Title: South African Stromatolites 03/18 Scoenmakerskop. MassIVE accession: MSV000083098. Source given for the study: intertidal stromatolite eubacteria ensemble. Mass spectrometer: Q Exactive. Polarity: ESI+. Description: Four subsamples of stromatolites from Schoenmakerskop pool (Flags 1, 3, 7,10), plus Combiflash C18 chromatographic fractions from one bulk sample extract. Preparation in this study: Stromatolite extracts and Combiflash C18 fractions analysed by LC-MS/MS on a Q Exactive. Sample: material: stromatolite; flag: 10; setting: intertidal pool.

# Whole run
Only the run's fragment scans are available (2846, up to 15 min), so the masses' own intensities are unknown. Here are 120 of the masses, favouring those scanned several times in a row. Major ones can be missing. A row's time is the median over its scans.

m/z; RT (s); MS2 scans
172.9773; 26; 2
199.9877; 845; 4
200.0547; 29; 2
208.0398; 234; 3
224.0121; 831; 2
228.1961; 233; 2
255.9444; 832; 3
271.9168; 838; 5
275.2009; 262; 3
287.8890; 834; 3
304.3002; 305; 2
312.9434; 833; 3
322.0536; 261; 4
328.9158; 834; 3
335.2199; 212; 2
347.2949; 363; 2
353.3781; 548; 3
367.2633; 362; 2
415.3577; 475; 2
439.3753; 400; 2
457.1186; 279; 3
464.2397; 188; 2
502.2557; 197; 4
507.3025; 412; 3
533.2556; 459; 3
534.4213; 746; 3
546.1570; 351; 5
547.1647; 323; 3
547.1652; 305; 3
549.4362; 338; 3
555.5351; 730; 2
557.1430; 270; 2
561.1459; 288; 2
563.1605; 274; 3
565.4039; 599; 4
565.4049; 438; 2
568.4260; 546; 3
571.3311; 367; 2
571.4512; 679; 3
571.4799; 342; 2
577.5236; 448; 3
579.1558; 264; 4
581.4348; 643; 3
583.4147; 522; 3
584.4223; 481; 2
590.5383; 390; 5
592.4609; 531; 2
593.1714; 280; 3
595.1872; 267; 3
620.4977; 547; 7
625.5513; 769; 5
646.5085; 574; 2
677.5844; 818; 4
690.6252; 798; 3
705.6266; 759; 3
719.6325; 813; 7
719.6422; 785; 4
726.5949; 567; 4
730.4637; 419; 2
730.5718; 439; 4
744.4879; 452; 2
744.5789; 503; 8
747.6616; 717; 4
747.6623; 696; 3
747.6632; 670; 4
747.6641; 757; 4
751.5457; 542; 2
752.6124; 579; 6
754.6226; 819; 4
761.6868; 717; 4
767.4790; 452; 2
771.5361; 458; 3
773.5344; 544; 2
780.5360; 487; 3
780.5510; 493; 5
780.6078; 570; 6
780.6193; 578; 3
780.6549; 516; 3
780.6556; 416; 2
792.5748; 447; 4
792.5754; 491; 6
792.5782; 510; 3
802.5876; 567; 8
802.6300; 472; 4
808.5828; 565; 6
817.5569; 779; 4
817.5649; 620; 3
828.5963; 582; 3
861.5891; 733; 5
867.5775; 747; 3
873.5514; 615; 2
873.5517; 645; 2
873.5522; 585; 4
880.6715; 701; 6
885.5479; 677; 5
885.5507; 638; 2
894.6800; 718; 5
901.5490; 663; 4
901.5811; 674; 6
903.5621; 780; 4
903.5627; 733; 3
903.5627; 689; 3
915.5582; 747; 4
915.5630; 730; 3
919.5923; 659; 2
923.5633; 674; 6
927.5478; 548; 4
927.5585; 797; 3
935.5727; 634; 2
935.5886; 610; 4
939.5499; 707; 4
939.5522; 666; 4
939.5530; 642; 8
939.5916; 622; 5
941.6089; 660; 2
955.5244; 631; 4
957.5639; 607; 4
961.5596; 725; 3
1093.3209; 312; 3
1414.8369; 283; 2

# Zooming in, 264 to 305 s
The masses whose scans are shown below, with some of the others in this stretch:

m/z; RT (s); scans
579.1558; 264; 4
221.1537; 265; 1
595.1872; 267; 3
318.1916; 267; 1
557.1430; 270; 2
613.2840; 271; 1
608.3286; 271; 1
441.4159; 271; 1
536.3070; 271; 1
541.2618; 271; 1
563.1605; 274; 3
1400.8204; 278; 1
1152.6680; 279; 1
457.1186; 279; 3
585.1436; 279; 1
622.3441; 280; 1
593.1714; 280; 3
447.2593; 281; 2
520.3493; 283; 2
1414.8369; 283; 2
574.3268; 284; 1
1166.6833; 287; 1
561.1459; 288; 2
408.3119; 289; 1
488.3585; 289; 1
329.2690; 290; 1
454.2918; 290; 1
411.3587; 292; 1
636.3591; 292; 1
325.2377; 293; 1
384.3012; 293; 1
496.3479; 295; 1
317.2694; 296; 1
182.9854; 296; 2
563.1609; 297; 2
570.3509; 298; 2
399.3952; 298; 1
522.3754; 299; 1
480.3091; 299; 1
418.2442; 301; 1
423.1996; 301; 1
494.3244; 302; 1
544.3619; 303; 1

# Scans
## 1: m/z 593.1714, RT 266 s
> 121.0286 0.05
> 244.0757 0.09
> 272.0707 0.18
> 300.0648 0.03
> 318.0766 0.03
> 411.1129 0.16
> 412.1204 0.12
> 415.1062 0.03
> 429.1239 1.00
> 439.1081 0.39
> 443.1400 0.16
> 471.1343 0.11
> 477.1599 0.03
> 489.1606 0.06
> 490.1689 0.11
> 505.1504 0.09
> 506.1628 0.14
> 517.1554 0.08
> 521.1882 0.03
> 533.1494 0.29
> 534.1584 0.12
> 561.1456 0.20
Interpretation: Best ion formula, uncertain: C37H25N2O6+. This scan alone may not settle the call. Estimated probability 0.76.
Annotated peaks: m/z 561.1456 C36H21N2O5+ loss of CH4O; m/z 534.1584 C35H22N2O4+•; m/z 533.1494 C35H21N2O4+ loss of C2H4O2; m/z 517.1554 C35H21N2O3+ loss of C2H4O3; m/z 490.1689 C34H22N2O2+•; m/z 489.1606 C34H21N2O2+; m/z 471.1343 C30H19N2O4+; m/z 443.1400 C29H19N2O3+; m/z 439.1081 C29H15N2O3+; m/z 429.1239 C28H17N2O3+; m/z 411.1129 C28H15N2O2+; m/z 272.0707 C18H10NO2+; m/z 244.0757 C17H10NO+; m/z 121.0286 C7H5O2+

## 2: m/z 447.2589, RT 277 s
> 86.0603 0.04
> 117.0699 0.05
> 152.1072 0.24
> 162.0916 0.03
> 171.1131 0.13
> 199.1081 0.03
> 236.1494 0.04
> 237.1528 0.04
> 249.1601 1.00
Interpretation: Small ions: 171.1131 C8H15N2O2+, 152.1072 C9H14NO+, 117.0699 C9H9+. Formula: undetermined. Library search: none.

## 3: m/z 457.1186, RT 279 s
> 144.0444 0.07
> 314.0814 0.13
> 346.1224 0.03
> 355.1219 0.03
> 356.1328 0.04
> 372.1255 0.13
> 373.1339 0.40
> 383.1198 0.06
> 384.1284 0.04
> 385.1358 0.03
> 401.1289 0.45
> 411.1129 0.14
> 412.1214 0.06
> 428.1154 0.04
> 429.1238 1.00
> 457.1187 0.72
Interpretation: Ion C29H17N2O4+, likely [M+H]+ of C29H16N2O4; structure open. Estimated probability 0.81.
Annotated peaks: m/z 457.1187 C29H17N2O4+ (precursor); m/z 429.1238 C28H17N2O3+ loss of CO; m/z 411.1129 C28H15N2O2+ loss of CH2O2; m/z 401.1289 C27H17N2O2+ loss of C2O2; m/z 383.1198 C27H15N2O+ loss of C2H2O3; m/z 373.1339 C26H17N2O+ loss of C3O3; m/z 372.1255 C26H16N2O+•; m/z 314.0814 C20H12NO3+; m/z 144.0444 C9H6NO+

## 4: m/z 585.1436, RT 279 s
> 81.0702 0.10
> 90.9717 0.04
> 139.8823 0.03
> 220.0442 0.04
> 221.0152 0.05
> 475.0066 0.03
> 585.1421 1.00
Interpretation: Best ion formula, uncertain: C36H22N2NaO5+. Another ion of the same compound would help confirm this.

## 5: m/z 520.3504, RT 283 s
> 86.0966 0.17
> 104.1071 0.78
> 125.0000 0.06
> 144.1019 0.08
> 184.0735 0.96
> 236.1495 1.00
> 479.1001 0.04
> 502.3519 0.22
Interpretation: Small ions: 144.1019 C7H14NO2+, 104.1071 C5H14NO+, 86.0966 C5H12N+. Often a marker: 104.1071 (choline); isomers are possible. Formula: undetermined. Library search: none.

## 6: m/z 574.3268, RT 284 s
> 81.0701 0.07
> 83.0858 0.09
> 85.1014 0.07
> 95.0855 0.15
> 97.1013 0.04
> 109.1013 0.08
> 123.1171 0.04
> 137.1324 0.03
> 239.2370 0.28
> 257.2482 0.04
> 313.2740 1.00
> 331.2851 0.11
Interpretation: A weak lead: SQMG 16:0, C25H48O11S, [M+NH4]+. Estimated probability 0.59.
Annotated peaks: m/z 331.2851 C19H39O4+; m/z 313.2740 C19H37O3+; m/z 257.2482 C16H33O2+; m/z 239.2370 C16H31O+; m/z 123.1171 C9H15+; m/z 109.1013 C8H13+; m/z 95.0855 C7H11+; m/z 85.1014 C6H13+; m/z 83.0858 C6H11+; m/z 81.0701 C6H9+

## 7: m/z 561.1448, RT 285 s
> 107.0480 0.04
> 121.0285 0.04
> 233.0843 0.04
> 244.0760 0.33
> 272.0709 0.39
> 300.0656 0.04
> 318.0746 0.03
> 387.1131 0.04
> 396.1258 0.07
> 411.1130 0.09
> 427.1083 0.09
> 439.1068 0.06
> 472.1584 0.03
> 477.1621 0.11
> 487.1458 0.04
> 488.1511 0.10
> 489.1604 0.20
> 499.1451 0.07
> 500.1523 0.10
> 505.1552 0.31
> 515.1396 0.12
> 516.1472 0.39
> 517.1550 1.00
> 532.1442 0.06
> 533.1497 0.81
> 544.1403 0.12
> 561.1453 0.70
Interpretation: Best ion formula, uncertain: C36H21N2O5+. Another ion of the same compound would help confirm this. Estimated probability 0.61.
Annotated peaks: m/z 561.1453 C36H21N2O5+ (precursor); m/z 544.1403 C36H20N2O4+•; m/z 533.1497 C35H21N2O4+ loss of CO; m/z 517.1550 C35H21N2O3+ loss of CO2; m/z 516.1472 C35H20N2O3+•; m/z 515.1396 C35H19N2O3+ loss of CH2O2; m/z 505.1552 C34H21N2O3+ loss of C2O2; m/z 499.1451 C35H19N2O2+ loss of CH2O3; m/z 489.1604 C34H21N2O2+ loss of C2O3; m/z 488.1511 C34H20N2O2+•; m/z 487.1458 C34H19N2O2+ loss of C2H2O3; m/z 477.1621 C33H21N2O2+ loss of C3O3; m/z 439.1068 C29H15N2O3+; m/z 427.1083 C28H15N2O3+; m/z 411.1130 C28H15N2O2+; m/z 300.0656 C19H10NO3+; m/z 272.0709 C18H10NO2+; m/z 244.0760 C17H10NO+

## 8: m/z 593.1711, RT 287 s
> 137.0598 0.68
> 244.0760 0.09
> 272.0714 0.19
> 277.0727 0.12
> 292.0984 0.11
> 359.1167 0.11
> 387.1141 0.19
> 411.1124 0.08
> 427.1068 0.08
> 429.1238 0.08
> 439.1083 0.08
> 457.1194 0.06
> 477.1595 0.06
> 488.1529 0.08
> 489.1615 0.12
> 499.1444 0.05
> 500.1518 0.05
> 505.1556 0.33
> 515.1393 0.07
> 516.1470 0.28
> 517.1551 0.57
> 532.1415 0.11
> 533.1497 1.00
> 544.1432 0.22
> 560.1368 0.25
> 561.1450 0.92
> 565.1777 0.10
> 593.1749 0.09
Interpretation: Best ion formula, uncertain: C37H25N2O6+. Estimated probability 0.56.
Annotated peaks: m/z 593.1749 C37H25N2O6+ (precursor); m/z 565.1777 C36H25N2O5+ loss of CO; m/z 561.1450 C36H21N2O5+ loss of CH4O; m/z 560.1368 C36H20N2O5+•; m/z 544.1432 C36H20N2O4+•; m/z 533.1497 C35H21N2O4+ loss of C2H4O2; m/z 532.1415 C35H20N2O4+•; m/z 517.1551 C35H21N2O3+ loss of C2H4O3; m/z 515.1393 C35H19N2O3+ loss of C2H6O3; m/z 505.1556 C34H21N2O3+ loss of C3H4O3; m/z 500.1518 C32H22NO5+ loss of C5H3NO; m/z 499.1444 C35H19N2O2+ loss of C2H6O4; m/z 489.1615 C34H21N2O2+; m/z 477.1595 C33H21N2O2+; m/z 457.1194 C29H17N2O4+; m/z 439.1083 C29H15N2O3+; m/z 429.1238 C28H17N2O3+; m/z 427.1068 C28H15N2O3+; m/z 411.1124 C28H15N2O2+; m/z 387.1141 C26H15N2O2+; m/z 359.1167 C25H15N2O+; m/z 292.0984 C18H14NO3+; m/z 277.0727 C17H11NO3+•; m/z 272.0714 C18H10NO2+; m/z 244.0760 C17H10NO+; m/z 137.0598 C8H9O2+

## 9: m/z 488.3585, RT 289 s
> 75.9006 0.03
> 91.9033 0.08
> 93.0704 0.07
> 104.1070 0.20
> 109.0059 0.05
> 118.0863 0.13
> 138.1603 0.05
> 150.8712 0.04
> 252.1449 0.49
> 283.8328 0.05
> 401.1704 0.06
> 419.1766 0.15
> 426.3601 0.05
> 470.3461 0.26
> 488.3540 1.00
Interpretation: Tentative formulas, best first: C26H50NO7+, score 0.94. If right, neutral C26H49NO7, [M+H]+. Assuming C26H50NO7+: fragment formulas: 470.3461 C26H48NO6+, 426.3601 C25H48NO4+, 252.1449 C10H22NO6+, 118.0863 C5H12NO2+, 104.1070 C5H14NO+, 93.0704 C7H9+. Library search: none.

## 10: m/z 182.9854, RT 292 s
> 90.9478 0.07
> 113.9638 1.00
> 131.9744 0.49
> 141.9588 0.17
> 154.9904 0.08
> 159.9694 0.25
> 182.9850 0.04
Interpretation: Likely inorganic or metal-containing ion. Estimated probability 0.80.

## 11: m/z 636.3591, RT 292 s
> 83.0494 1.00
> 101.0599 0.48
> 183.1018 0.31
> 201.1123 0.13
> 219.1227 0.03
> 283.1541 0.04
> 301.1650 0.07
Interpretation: Ion C30H54NO13+, likely [M+NH4]+ of C30H50O13; structure open. Estimated probability 0.83.
Annotated peaks: m/z 301.1650 C15H25O6+; m/z 283.1541 C15H23O5+; m/z 201.1123 C10H17O4+; m/z 183.1018 C10H15O3+; m/z 101.0599 C5H9O2+; m/z 83.0494 C5H7O+

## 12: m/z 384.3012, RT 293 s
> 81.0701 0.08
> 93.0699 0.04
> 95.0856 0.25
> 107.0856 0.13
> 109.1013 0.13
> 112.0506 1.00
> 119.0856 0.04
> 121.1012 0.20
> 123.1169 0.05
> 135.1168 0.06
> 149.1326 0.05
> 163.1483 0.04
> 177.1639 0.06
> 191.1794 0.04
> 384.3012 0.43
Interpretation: Ion C24H38N3O+, likely [M+H]+ of C24H37N3O; structure open. Estimated probability 0.71.
Annotated peaks: m/z 384.3012 C24H38N3O+ (precursor); m/z 177.1639 C13H21+; m/z 163.1483 C12H19+; m/z 149.1326 C11H17+; m/z 135.1168 C10H15+; m/z 123.1169 C9H15+; m/z 121.1012 C9H13+; m/z 112.0506 C4H6N3O+; m/z 109.1013 C8H13+; m/z 107.0856 C8H11+; m/z 95.0856 C7H11+; m/z 93.0699 C7H9+; m/z 81.0701 C6H9+

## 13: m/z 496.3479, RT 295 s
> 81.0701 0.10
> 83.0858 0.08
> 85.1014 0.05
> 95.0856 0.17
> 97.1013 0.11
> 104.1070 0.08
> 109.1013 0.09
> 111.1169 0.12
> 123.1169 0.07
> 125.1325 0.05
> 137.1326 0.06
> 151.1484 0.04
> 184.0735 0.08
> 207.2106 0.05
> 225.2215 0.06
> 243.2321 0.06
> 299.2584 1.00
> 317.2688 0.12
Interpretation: Likely the lipid MGMG 15:0 (C24H46O9, [M+NH4]+). This scan alone may not settle the call. Estimated probability 0.74.
Annotated peaks: m/z 317.2688 C18H37O4+; m/z 299.2584 C18H35O3+; m/z 243.2321 C15H31O2+; m/z 225.2215 C15H29O+; m/z 207.2106 C15H27+; m/z 137.1326 C10H17+; m/z 125.1325 C9H17+; m/z 123.1169 C9H15+; m/z 111.1169 C8H15+; m/z 109.1013 C8H13+; m/z 97.1013 C7H13+; m/z 95.0856 C7H11+; m/z 85.1014 C6H13+; m/z 83.0858 C6H11+; m/z 81.0701 C6H9+

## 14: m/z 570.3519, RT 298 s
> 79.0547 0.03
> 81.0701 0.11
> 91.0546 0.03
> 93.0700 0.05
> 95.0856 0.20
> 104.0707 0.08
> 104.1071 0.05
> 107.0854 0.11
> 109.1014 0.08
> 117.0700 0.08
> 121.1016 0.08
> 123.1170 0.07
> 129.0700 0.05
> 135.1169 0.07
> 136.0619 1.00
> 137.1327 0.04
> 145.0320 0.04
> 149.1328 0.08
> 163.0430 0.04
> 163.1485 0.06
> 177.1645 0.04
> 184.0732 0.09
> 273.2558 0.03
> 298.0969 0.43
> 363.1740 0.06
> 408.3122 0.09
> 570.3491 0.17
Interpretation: Small ions: 163.1485 C12H19+, 149.1328 C11H17+, 136.0619 C5H6N5+, 135.1169 C10H15+, 123.1170 C9H15+, 121.1016 C9H13+, 117.0700 C9H9+, 109.1014 C8H13+, 107.0854 C8H11+, 104.0707 C4H10NO2+, 95.0856 C7H11+, 81.0701 C6H9+. Often a marker: 136.0619 (protonated adenine); isomers are possible. Formula: undetermined. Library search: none.

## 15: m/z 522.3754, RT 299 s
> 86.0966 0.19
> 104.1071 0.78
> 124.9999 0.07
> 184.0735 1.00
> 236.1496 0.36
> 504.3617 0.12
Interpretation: Small ions: 104.1071 C5H14NO+, 86.0966 C5H12N+. Often a marker: 104.1071 (choline); isomers are possible. Formula: undetermined. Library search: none.

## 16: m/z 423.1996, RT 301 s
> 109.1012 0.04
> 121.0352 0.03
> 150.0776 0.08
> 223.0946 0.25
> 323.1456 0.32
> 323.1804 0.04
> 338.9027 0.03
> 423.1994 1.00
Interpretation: Best ion formula, uncertain: C20H32NaO8+. Estimated probability 0.87.
Annotated peaks: m/z 423.1994 C20H32NaO8+ (precursor); m/z 323.1456 C15H24NaO6+; m/z 223.0946 C10H16NaO4+; m/z 109.1012 C8H13+

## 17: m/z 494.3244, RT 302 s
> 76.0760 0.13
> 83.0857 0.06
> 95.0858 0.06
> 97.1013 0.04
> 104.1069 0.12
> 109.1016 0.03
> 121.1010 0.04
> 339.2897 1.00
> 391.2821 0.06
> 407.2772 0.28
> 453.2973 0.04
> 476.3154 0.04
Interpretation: Ion C24H49NO7P+, likely [M+H]+ of C24H48NO7P; structure open. Estimated probability 0.89. Likely class: Glycerophospholipids. This scan alone may not settle the call.
Annotated peaks: m/z 476.3154 C24H47NO6P+ loss of H2O; m/z 339.2897 C21H39O3+; m/z 104.1069 C5H14NO+; m/z 95.0858 C7H11+; m/z 83.0857 C6H11+; m/z 76.0760 C3H10NO+
Chance of each structure for C24H48NO7P [M+H]+: 0.11 CCCCCCCCC=CCCCCCCCC(=O)OCC(O)COP(=O)(O)OCCNC (in silico); 0.06 CCCCCCCCC=CCCCCCCCC(=O)OC(CO)COP(=O)(O)OCCNC (in silico); 0.83 none of these

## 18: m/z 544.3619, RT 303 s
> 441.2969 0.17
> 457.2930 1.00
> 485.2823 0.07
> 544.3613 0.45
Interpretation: Tentative formulas, best first: C25H55NO9P+, score 0.27. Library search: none.

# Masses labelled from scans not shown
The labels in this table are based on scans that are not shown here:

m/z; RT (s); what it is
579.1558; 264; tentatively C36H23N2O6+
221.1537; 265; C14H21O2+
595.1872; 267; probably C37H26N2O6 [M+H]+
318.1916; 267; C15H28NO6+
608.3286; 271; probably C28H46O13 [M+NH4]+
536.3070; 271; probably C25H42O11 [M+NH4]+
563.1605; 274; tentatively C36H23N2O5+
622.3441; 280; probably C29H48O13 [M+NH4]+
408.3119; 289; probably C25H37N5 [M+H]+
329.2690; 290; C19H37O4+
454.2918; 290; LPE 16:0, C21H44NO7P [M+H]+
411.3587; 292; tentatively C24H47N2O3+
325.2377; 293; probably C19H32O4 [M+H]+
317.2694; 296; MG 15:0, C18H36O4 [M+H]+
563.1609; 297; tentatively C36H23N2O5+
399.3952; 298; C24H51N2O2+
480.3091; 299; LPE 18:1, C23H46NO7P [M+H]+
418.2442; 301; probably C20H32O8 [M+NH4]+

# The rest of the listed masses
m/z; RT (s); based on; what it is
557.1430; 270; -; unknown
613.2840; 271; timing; probably [M+Na]+ of the molecule that gives 608.3286 (C28H46O13)
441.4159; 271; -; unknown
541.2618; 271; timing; probably [M+Na]+ of the molecule that gives 536.3070 (C25H42O11)
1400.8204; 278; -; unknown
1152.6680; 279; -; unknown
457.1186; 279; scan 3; probably C29H16N2O4 [M+H]+
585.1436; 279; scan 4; tentatively C36H22N2NaO5+
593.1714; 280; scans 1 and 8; tentatively C37H25N2O6+
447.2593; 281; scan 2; unknown
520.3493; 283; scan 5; unknown
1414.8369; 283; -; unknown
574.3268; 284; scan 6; tentatively SQMG 16:0, C25H48O11S [M+NH4]+
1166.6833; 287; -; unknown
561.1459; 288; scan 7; tentatively C36H21N2O5+
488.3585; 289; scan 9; unknown
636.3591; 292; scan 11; probably C30H50O13 [M+NH4]+
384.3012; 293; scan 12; probably C24H37N3O [M+H]+
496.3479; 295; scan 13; likely MGMG 15:0, C24H46O9 [M+NH4]+
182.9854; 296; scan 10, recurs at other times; probably an inorganic or metal-containing ion (perhaps background, or a peak's tail)
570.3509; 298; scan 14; unknown
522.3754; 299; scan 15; unknown
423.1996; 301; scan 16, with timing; probably [M+Na]+ of the molecule that gives 418.2442 (C20H32O8)
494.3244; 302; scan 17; probably C24H48NO7P [M+H]+
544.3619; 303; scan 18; unknown

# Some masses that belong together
- At 271 s, 2 masses probably come from one molecule, C28H46O13: 608.3286 [M+NH4]+ and 613.2840 [M+Na]+.
- At 271 s, 2 masses probably come from one molecule, C25H42O11: 536.3070 [M+NH4]+ and 541.2618 [M+Na]+.
- At 301 s, 2 masses probably come from one molecule, C20H32O8: 418.2442 [M+NH4]+ and 423.1996 [M+Na]+.